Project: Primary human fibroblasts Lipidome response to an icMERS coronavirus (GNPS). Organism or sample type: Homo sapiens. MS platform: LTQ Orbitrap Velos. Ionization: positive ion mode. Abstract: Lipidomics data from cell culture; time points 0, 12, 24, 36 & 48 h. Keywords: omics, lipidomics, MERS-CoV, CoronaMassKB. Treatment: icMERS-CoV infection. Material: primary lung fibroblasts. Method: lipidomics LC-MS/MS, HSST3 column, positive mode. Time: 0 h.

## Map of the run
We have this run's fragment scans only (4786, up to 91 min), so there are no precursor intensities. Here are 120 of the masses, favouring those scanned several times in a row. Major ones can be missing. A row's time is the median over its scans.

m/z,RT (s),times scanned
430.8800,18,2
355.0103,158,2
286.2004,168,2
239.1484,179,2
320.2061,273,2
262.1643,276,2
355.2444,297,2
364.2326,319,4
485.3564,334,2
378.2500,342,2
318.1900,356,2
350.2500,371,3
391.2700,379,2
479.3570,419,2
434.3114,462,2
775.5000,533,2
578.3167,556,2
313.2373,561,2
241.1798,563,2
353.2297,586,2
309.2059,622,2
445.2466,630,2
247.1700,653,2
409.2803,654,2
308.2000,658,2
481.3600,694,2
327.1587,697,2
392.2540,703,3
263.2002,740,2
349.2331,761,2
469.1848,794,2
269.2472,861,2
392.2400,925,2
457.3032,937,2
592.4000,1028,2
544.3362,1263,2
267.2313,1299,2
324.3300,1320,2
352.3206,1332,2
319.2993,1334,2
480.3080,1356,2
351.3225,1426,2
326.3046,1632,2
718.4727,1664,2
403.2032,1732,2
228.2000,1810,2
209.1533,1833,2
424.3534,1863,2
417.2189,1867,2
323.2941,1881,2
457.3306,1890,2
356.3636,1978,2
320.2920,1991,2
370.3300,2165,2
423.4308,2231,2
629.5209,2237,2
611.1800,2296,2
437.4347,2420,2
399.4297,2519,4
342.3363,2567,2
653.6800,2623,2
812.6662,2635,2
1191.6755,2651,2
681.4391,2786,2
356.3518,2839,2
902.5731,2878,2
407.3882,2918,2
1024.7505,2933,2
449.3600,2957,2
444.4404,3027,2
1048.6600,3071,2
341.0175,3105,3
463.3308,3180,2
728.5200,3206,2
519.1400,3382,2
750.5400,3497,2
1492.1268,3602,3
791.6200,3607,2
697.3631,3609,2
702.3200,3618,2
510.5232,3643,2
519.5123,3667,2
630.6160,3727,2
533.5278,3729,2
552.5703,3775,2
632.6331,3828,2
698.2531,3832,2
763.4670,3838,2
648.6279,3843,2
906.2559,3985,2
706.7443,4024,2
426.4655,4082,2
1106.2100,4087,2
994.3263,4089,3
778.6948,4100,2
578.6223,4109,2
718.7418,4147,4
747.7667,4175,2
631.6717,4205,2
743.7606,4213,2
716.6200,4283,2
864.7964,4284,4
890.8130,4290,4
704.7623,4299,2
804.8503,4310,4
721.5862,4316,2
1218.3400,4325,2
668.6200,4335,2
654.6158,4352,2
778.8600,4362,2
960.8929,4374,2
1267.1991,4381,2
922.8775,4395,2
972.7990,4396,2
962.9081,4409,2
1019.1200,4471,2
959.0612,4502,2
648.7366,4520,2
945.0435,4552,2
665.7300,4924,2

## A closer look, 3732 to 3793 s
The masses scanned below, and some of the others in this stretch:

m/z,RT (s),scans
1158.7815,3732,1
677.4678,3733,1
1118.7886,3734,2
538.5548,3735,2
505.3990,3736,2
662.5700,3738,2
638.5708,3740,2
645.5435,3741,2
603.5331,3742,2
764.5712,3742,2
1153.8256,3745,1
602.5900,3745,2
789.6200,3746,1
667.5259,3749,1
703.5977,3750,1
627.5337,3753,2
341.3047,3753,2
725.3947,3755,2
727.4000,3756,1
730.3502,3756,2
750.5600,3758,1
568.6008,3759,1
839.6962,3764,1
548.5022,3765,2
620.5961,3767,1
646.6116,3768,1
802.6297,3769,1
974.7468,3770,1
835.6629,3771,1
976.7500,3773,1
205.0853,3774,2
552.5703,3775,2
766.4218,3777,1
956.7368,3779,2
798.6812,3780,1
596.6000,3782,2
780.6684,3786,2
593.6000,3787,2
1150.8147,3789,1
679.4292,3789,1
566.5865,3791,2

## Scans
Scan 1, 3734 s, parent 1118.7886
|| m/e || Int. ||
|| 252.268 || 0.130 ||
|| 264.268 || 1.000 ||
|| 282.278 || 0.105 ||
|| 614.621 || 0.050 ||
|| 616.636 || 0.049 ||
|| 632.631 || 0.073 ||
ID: Tentatively CCCCCCCCCCCCCC=CC(O)C(COC1OC(CO)C(OC2OC(CO)C(OC3OC(CO)C(O)C(O)C3O)C(O)C2O)C(O)C1O)NC(=O)CCCCCCCCCCCCCCCCCCCCCCC or a related isomer (C60H113NO18, [M+H-H2O]+). (p = 0.53). Class: Sphingolipids.
Fragment ions:
- 252.268 = C17H34N+
- 264.268 = C18H34N+
- 282.278 = C18H36NO+
- 616.636 = C42H82NO+
- 632.631 = C42H82NO2+
Structure candidates for C60H113NO18 [M+H-H2O]+, most likely first:
- CCCCCCCCCCCCCC=CC(O)C(COC1OC(CO)C(OC2OC(CO)C(OC3OC(CO)C(O)C(O)C3O)C(O)C2O)C(O)C1O)NC(=O)CCCCCCCCCCCCCCCCCCCCCCC, p=0.13
- CCCCCCCCCCCCCC=CC(O)C(COC1OC(CO)C(O)C(OC2OC(CO)C(O)C(O)C2O)C1OC1OC(CO)C(O)C(O)C1O)NC(=O)CCCCCCCCCCCCCCCCCCCCCCC, p=0.07
- CCCCCCCCCCCCCC=CC(O)C(COC1OC(COC2OC(CO)C(OC3OC(CO)C(O)C(O)C3O)C(O)C2O)C(O)C(O)C1O)NC(=O)CCCCCCCCCCCCCCCCCCCCCCC, p=0.06
- iGb3Cer d18:1/24:0, CCCCCCCCCCCCCC=CC(O)C(COC1OC(CO)C(OC2OC(CO)C(O)C(OC3OC(CO)C(O)C(O)C3O)C2O)C(O)C1O)NC(=O)CCCCCCCCCCCCCCCCCCCCCCC, p=0.06
- none of these, p=0.68

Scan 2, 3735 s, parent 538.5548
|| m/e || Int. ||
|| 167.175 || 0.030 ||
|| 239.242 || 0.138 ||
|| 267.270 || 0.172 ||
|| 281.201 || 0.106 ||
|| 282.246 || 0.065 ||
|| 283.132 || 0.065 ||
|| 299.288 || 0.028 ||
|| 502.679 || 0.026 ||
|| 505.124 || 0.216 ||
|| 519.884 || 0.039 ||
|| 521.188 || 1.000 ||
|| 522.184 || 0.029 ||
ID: Ion formula probably C35H72NO2+. This scan alone may not settle the call.

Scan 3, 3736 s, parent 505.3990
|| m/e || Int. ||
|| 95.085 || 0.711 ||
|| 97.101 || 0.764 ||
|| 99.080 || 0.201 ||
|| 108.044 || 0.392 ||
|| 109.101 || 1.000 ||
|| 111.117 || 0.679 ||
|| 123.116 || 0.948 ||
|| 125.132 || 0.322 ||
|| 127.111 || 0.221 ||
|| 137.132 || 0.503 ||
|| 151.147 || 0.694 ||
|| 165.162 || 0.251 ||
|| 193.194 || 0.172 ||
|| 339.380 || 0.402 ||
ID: Small ions: 137.132 C10H17+, 125.132 C9H17+, 123.116 C9H15+, 111.117 C8H15+, 109.101 C8H13+, 97.101 C7H13+, 95.085 C7H11+. Ranked ion formulas (unconfirmed): C30H53N2O4+, score 0.26. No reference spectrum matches.

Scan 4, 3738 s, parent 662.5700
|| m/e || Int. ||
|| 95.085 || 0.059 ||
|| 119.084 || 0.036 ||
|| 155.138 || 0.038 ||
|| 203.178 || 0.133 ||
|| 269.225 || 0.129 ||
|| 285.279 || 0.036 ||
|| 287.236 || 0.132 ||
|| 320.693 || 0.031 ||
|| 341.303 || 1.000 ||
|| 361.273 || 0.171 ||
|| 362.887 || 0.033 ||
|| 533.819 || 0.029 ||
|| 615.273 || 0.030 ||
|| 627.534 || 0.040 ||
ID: [M+NH4]+ of DG 18:0_20:4, C41H72O5 (rule-based lipid annotation).
Fragment ions:
- 95.085 = C7H11+
- 203.178 = C15H23+
- 269.225 = C20H29+
- 287.236 = C20H31O+
- 341.303 = C21H41O3+
- 361.273 = C23H37O3+
- 627.534 = C41H71O4+

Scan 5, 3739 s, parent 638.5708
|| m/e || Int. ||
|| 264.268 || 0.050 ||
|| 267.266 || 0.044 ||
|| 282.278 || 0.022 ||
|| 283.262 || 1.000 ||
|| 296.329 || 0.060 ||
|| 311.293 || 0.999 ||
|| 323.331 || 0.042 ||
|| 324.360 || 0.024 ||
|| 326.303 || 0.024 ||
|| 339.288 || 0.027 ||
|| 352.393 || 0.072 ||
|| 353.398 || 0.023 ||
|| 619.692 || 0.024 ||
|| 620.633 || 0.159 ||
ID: Ion formula probably C39H76NO5+. This scan alone may not settle the call. (p = 0.86).
Fragment ions:
- 264.268 = C18H34N+
- 267.266 = C18H35O+
- 283.262 = C18H35O2+
- 296.329 = C20H42N+
- 311.293 = C20H39O2+
- 323.331 = C22H43O+
- 352.393 = C24H50N+

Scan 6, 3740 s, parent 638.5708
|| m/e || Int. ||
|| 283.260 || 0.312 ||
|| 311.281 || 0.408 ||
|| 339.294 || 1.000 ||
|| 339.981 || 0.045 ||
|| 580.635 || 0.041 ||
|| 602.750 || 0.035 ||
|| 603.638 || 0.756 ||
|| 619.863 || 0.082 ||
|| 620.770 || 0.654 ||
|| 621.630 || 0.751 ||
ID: Ion formula probably C39H76NO5+.

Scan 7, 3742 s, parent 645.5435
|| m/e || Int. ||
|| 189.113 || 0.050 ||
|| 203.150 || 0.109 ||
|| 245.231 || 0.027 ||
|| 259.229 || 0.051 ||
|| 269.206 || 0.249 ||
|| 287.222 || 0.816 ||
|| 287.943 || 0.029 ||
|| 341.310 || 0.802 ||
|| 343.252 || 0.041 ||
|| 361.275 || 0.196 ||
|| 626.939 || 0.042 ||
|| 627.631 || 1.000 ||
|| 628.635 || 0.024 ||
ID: Comes out with scan 4, and together they fit one molecule, C41H72O5, as [M+NH4]+ there and [M+H]+ here. So this ion is probably C41H73O5+.

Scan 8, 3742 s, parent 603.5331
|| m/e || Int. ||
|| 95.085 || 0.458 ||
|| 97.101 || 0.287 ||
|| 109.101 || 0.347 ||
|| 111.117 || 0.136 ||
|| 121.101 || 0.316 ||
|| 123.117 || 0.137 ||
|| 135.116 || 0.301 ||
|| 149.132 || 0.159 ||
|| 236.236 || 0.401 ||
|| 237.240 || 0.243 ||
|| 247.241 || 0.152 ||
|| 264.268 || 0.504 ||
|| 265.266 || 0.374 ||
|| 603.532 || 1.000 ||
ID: The ion is C39H71O4+. (p = 0.93). Class: Glycerolipids. This scan alone may not settle the call.
Fragment ions:
- 95.085 = C7H11+
- 97.101 = C7H13+
- 109.101 = C8H13+
- 111.117 = C8H15+
- 121.101 = C9H13+
- 123.117 = C9H15+
- 135.116 = C10H15+
- 149.132 = C11H17+
- 247.241 = C18H31+
- 603.532 = C39H71O4+ precursor

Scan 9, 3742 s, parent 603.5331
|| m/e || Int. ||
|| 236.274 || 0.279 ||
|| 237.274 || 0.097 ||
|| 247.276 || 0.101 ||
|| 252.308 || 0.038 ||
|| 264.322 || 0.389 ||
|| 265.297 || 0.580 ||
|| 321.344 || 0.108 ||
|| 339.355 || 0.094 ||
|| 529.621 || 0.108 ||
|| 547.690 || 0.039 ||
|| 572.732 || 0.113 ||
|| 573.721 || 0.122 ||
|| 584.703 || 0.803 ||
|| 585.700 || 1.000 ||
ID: Ion formula probably C39H71O4+. Some main peaks are unassigned, so the spectrum may be mixed.

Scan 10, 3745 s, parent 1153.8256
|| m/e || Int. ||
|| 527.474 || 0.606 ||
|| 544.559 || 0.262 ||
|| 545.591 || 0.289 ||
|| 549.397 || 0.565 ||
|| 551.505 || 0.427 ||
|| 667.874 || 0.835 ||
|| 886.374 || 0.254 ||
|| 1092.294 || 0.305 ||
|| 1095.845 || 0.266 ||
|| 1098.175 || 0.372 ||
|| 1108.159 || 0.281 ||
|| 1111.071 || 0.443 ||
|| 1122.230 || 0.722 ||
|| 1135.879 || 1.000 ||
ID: Ion formula probably C60H117N2O18+. This ion alone may not settle the call. Some main peaks are unassigned, so the spectrum may be mixed.

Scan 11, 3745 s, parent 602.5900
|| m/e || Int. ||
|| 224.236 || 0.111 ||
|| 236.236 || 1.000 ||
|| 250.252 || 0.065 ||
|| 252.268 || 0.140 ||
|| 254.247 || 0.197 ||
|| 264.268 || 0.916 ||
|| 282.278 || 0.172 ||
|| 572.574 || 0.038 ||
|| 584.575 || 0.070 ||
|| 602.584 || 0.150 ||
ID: Likely formula C40H77NO3 ([M+H-H2O]+, ion C40H76NO2+). (p = 0.98). Class: Sphingolipids.
Fragment ions:
- 224.236 = C15H30N+
- 236.236 = C16H30N+
- 250.252 = C17H32N+
- 252.268 = C17H34N+
- 254.247 = C16H32NO+
- 264.268 = C18H34N+
- 282.278 = C18H36NO+
- 584.575 = C40H74NO+
- 602.584 = C40H76NO2+ precursor

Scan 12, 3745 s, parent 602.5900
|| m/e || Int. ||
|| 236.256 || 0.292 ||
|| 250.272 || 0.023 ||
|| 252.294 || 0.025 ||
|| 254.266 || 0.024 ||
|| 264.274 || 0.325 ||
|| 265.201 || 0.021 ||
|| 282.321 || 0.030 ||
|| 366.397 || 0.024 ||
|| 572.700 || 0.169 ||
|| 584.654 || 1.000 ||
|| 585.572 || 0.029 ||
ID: The ion is C40H76NO2+. This scan alone may not settle the call. Some main peaks are unassigned, so the spectrum may be mixed.

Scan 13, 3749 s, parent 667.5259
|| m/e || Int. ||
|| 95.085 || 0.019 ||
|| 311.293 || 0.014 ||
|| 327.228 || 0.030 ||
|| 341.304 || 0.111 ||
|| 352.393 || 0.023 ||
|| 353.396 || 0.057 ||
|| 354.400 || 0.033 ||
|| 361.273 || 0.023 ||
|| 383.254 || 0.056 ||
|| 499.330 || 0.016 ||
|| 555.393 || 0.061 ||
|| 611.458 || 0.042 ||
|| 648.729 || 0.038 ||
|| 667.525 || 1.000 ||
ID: Likely formula C41H72O5 ([M+Na]+, ion C41H72NaO5+). (p = 0.97). Class: Glycerolipids.
Fragment ions:
- 95.085 = C7H11+
- 311.293 = C20H39O2+
- 327.228 = C20H32NaO2+
- 341.304 = C21H41O3+
- 383.254 = C23H36NaO3+
- 611.458 = C37H64NaO5+
- 667.525 = C41H72NaO5+ precursor

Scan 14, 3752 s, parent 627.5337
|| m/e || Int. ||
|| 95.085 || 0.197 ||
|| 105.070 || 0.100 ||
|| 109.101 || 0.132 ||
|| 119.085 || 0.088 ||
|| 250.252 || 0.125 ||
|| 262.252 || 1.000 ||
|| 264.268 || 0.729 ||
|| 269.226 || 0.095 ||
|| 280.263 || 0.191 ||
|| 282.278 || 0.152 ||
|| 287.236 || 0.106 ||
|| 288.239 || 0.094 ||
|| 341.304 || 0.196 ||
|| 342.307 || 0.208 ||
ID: Ion formula probably C41H71O4+. The call may need more than this one scan. Some main peaks are unassigned, so the spectrum may be mixed.

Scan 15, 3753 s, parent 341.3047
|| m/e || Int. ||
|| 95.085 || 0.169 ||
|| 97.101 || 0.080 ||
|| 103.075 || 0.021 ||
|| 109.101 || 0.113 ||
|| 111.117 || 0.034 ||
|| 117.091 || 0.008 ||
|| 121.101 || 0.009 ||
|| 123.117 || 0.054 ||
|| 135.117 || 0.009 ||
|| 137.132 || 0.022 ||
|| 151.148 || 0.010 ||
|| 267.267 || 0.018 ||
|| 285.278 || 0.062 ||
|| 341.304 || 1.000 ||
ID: Likely formula C21H40O3 ([M+H]+, ion C21H41O3+). (p = 0.72).
Fragment ions:
- 95.085 = C7H11+
- 97.101 = C7H13+
- 103.075 = C5H11O2+
- 109.101 = C8H13+
- 111.117 = C8H15+
- 117.091 = C6H13O2+
- 121.101 = C9H13+
- 123.117 = C9H15+
- 135.117 = C10H15+
- 137.132 = C10H17+
- 151.148 = C11H19+
- 267.267 = C18H35O+
- 285.278 = C18H37O2+
- 341.304 = C21H41O3+ precursor

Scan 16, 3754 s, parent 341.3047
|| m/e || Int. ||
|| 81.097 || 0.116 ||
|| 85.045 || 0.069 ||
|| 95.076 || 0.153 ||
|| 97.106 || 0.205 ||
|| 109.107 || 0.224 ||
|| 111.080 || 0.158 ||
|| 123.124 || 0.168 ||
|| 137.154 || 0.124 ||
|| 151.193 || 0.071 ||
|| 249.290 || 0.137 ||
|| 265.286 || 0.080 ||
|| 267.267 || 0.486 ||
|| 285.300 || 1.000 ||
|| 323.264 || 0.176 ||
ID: The ion is C21H41O3+. This scan alone may not settle the call.

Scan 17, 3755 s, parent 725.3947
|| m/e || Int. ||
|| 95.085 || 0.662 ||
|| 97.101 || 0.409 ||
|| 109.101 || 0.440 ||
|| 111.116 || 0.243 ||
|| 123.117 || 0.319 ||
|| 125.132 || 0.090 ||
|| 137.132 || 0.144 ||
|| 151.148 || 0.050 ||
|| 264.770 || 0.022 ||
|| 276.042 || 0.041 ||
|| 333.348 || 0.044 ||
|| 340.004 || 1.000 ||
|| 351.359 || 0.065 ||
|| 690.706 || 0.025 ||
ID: Small ions: 151.148 C11H19+, 125.132 C9H17+, 123.117 C9H15+, 111.116 C8H15+, 109.101 C8H13+, 97.101 C7H13+, 95.085 C7H11+. Formula: undetermined. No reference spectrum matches.

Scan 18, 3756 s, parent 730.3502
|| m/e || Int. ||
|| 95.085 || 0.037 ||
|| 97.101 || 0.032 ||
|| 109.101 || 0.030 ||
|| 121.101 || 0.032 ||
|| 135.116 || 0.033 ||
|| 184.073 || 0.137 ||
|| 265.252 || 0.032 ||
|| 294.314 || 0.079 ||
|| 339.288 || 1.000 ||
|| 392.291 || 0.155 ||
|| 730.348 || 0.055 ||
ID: Ranked ion formulas (unconfirmed): C31H56NO18+, score 0.10. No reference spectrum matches.

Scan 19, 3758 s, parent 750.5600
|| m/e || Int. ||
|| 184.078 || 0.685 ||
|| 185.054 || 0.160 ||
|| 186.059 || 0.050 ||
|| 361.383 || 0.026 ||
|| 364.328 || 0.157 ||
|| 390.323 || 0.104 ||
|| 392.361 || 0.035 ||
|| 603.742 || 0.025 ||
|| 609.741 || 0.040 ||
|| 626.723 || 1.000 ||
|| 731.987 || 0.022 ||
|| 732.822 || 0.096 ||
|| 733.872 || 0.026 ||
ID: Ion formula probably C40H81NO9P+. Some main peaks are unassigned, so the spectrum may be mixed.

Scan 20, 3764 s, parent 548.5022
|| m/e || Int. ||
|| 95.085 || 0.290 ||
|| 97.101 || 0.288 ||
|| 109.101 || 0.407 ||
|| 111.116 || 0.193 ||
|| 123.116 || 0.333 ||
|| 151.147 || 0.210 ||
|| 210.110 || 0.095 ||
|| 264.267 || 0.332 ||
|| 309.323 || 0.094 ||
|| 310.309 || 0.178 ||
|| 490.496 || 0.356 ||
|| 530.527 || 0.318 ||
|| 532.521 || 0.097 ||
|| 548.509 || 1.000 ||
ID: Likely the lipid Cer 35:3;O2 (C35H65NO3, [M+H]+). (p = 0.75).
Fragment ions:
- 95.085 = C7H11+
- 97.101 = C7H13+
- 109.101 = C8H13+
- 111.116 = C8H15+
- 123.116 = C9H15+
- 151.147 = C11H19+
- 264.267 = C18H34N+
- 310.309 = C20H40NO+
- 490.496 = C33H64NO+
- 548.509 = C35H66NO3+ precursor

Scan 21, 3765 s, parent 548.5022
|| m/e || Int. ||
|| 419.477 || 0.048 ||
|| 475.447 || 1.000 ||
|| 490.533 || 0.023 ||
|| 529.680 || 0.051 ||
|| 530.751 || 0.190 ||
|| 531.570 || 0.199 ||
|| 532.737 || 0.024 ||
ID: Ion formula probably C35H66NO3+. This scan alone may not settle the call. (p = 0.77).
Fragment ions:
- 475.447 = C32H59O2+

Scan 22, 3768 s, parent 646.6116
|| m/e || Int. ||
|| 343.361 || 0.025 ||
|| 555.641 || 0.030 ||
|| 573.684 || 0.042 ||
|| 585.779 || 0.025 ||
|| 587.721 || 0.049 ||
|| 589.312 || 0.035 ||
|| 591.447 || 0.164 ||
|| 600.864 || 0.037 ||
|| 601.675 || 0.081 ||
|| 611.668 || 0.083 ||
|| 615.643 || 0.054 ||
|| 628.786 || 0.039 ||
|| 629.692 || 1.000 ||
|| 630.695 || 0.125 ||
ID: Ion formula probably C42H80NO3+. This scan alone may not settle the call.

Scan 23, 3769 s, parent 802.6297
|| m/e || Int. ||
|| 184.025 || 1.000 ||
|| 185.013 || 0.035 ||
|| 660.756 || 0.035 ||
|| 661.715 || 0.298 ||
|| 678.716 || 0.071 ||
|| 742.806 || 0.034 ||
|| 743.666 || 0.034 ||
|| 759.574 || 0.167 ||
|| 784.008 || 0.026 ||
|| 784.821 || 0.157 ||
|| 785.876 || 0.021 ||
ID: Likely formula C45H88NO8P ([M+H]+, ion C45H89NO8P+). This scan alone may not settle the call. (p = 0.93).
Fragment ions:
- 184.025 = C7H6NO5+

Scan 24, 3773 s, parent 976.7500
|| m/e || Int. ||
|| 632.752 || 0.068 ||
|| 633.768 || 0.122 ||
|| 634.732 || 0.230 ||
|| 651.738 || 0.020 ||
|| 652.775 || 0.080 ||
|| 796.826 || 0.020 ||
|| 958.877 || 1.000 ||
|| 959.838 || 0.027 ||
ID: Ion formula probably C54H104NO13+. The selected precursor is its M+2 isotope peak.

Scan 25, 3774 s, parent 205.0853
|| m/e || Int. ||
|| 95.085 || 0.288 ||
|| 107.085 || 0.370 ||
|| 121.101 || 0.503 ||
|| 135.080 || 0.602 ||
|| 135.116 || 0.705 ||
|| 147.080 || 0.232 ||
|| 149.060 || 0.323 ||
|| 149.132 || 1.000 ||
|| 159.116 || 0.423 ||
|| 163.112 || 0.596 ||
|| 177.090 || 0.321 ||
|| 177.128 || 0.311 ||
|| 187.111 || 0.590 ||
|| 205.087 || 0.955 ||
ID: The ion is C12H13O3+.

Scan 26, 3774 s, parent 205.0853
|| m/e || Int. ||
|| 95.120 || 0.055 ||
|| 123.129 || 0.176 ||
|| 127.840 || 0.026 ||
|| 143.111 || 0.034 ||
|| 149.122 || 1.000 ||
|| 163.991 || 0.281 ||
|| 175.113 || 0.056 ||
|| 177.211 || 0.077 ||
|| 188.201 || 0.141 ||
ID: The ion is C12H13O3+. This scan alone may not settle the call. Some main peaks are unassigned, so the spectrum may be mixed.

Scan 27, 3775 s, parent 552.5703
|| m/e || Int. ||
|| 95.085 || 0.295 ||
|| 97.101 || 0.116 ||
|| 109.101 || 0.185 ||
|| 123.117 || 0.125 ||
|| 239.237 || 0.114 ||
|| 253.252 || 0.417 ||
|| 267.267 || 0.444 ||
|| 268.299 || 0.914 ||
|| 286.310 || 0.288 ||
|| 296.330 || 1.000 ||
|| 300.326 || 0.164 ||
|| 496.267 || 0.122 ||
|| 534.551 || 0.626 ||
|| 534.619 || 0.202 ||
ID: Likely formula C36H73NO2 ([M+H]+, ion C36H74NO2+). (p = 0.74).
Fragment ions:
- 95.085 = C7H11+
- 97.101 = C7H13+
- 109.101 = C8H13+
- 123.117 = C9H15+
- 239.237 = C16H31O+
- 253.252 = C17H33O+
- 267.267 = C18H35O+
- 268.299 = C18H38N+
- 286.310 = C18H40NO+
- 296.330 = C20H42N+
- 300.326 = C19H42NO+
Structure candidates for C36H73NO2 [M+H]+, most likely first:
- N-(1-hydroxyoctadecan-2-yl)octadecanamide, CCCCCCCCCCCCCCCCCC(=O)NC(CO)CCCCCCCCCCCCCCCC, p=0.06
- N-hydroxy-N-octadecyloctadecanamide, CCCCCCCCCCCCCCCCCCN(O)C(=O)CCCCCCCCCCCCCCCCC, p=0.05
- none of these, p=0.89

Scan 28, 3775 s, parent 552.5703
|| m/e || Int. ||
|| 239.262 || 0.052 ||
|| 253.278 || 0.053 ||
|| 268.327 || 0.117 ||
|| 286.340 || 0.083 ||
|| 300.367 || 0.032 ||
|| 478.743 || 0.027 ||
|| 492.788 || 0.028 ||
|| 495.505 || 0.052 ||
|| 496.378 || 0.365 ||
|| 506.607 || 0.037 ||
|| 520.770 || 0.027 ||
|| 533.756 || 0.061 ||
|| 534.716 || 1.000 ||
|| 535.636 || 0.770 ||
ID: Ion formula probably C36H74NO2+. This scan alone may not settle the call.

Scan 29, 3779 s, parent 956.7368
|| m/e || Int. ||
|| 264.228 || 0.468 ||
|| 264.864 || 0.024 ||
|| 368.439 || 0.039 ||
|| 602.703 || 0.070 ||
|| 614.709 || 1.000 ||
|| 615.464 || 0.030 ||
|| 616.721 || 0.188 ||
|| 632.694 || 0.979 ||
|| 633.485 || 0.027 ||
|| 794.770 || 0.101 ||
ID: The ion is C54H102NO12+. This scan alone may not settle the call.

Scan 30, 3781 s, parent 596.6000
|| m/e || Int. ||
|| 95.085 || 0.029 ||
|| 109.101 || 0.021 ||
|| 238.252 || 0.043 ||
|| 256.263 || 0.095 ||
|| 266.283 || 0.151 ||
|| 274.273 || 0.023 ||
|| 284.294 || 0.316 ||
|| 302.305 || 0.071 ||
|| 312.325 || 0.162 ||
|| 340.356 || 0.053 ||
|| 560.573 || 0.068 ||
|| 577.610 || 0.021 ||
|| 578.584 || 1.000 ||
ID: Likely formula C38H77NO3 ([M+H]+, ion C38H78NO3+). (p = 0.99).
Fragment ions:
- 238.252 = C16H32N+
- 256.263 = C16H34NO+
- 266.283 = C18H36N+
- 284.294 = C18H38NO+
- 302.305 = C18H40NO2+
- 312.325 = C20H42NO+
- 340.356 = C22H46NO+
- 560.573 = C38H74NO+
- 578.584 = C38H76NO2+

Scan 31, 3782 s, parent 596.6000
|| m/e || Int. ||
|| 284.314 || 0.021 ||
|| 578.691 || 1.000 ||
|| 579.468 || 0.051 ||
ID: The ion is C38H78NO3+. This scan alone may not settle the call. Some main peaks are unassigned, so the spectrum may be mixed.

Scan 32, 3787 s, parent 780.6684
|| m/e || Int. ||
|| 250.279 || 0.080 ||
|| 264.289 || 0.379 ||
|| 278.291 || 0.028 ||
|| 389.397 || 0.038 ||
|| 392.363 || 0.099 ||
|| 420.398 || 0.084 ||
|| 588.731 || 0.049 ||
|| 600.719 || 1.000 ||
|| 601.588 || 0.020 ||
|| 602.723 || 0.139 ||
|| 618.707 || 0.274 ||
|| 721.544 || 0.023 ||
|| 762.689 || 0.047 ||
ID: The ion is C47H90NO7+. This scan alone may not settle the call. Some main peaks are unassigned, so the spectrum may be mixed.

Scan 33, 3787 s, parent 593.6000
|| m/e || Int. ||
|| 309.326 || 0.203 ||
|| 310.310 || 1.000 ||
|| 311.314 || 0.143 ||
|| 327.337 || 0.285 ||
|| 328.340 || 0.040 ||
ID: Tentatively CCCCCCCCCCCCCCCCCC(=O)NCCNC(=O)CCCCCCCCCCCCCCCCC or a related isomer (C38H76N2O2, [M+H]+). (p = 0.52). Class: Fatty Acyls.
Fragment ions:
- 309.326 = C20H41N2+
- 310.310 = C20H40NO+
- 327.337 = C20H43N2O+
Structure candidates for C38H76N2O2 [M+H]+, most likely first:
- CCCCCCCCCCCCCCCCCC(=O)NCCNC(=O)CCCCCCCCCCCCCCCCC, p=0.44
- none of these, p=0.56

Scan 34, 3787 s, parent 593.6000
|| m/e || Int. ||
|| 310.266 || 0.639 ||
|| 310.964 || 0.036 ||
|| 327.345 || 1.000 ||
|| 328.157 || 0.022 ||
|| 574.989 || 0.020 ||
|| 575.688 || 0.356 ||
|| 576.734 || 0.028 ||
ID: The ion is C38H77N2O2+. This scan alone may not settle the call. Some main peaks are unassigned, so the spectrum may be mixed.

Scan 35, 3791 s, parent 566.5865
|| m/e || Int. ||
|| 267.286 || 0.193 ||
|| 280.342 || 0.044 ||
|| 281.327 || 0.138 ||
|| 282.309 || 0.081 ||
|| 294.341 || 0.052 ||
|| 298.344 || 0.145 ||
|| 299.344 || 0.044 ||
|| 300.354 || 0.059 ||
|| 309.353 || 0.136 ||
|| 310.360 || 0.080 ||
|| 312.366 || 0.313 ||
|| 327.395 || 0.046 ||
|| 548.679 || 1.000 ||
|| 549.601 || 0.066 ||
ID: The ion is C37H76NO2+. This scan alone may not settle the call.

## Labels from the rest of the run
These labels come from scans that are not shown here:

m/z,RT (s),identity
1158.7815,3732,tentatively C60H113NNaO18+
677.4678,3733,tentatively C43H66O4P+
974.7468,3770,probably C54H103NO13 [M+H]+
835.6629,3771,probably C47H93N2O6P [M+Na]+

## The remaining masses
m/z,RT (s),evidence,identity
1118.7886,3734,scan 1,"tentatively CCCCCCCCCCCCCC=CC(O)C(COC1OC(CO)C(OC2OC(CO)C(OC3OC(CO)C(O)C(O)C3O)C(O)C2O)C(O)C1O)NC(=O)CCCCCCCCCCCCCCCCCCCCCCC or an isomer, C60H113NO18 [M+H-H2O]+"
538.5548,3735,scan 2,tentatively C35H72NO2+
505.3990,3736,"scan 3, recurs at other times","unknown (perhaps background, or a peak's tail)"
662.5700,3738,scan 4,"DG 18:0_20:4, C41H72O5 [M+NH4]+"
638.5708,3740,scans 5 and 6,tentatively C39H76NO5+
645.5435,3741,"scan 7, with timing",probably [M+H]+ of the molecule that gives 662.5700 (DG 18:0_20:4)
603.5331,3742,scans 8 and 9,probably C39H71O4+
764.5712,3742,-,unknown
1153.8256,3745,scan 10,tentatively C60H117N2O18+ (the spectrum may be mixed)
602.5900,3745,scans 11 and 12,probably C40H77NO3 [M+H-H2O]+
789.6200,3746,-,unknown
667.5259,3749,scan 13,probably C41H72O5 [M+Na]+
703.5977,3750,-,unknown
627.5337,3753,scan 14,tentatively C41H71O4+ (the spectrum may be mixed)
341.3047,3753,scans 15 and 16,probably C21H40O3 [M+H]+
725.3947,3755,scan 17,unknown
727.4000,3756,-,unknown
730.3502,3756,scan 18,unknown
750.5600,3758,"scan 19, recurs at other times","tentatively C40H81NO9P+ (the spectrum may be mixed) (perhaps background, or a peak's tail)"
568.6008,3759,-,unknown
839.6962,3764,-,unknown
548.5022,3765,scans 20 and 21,"likely Cer 35:3;O2, C35H65NO3 [M+H]+"
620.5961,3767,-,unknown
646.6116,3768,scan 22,tentatively C42H80NO3+
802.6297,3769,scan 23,probably C45H88NO8P [M+H]+
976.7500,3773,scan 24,perhaps an isotope peak of C54H104NO13+
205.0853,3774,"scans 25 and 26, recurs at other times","probably C12H13O3+ (perhaps background, or a peak's tail)"
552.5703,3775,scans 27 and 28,probably C36H73NO2 [M+H]+
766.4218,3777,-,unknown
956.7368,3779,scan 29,probably C54H102NO12+
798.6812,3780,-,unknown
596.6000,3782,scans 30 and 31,probably C38H77NO3 [M+H]+
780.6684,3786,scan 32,probably C47H90NO7+ (the spectrum may be mixed)
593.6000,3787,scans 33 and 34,"tentatively CCCCCCCCCCCCCCCCCC(=O)NCCNC(=O)CCCCCCCCCCCCCCCCC or an isomer, C38H76N2O2 [M+H]+, usually a lab contaminant"
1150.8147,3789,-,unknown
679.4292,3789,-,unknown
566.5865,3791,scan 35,probably C37H76NO2+

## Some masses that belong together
- At 3738 s, 2 masses probably come from one molecule, DG 18:0_20:4 (C41H72O5): 662.5700 [M+NH4]+ and 645.5435 [M+H]+.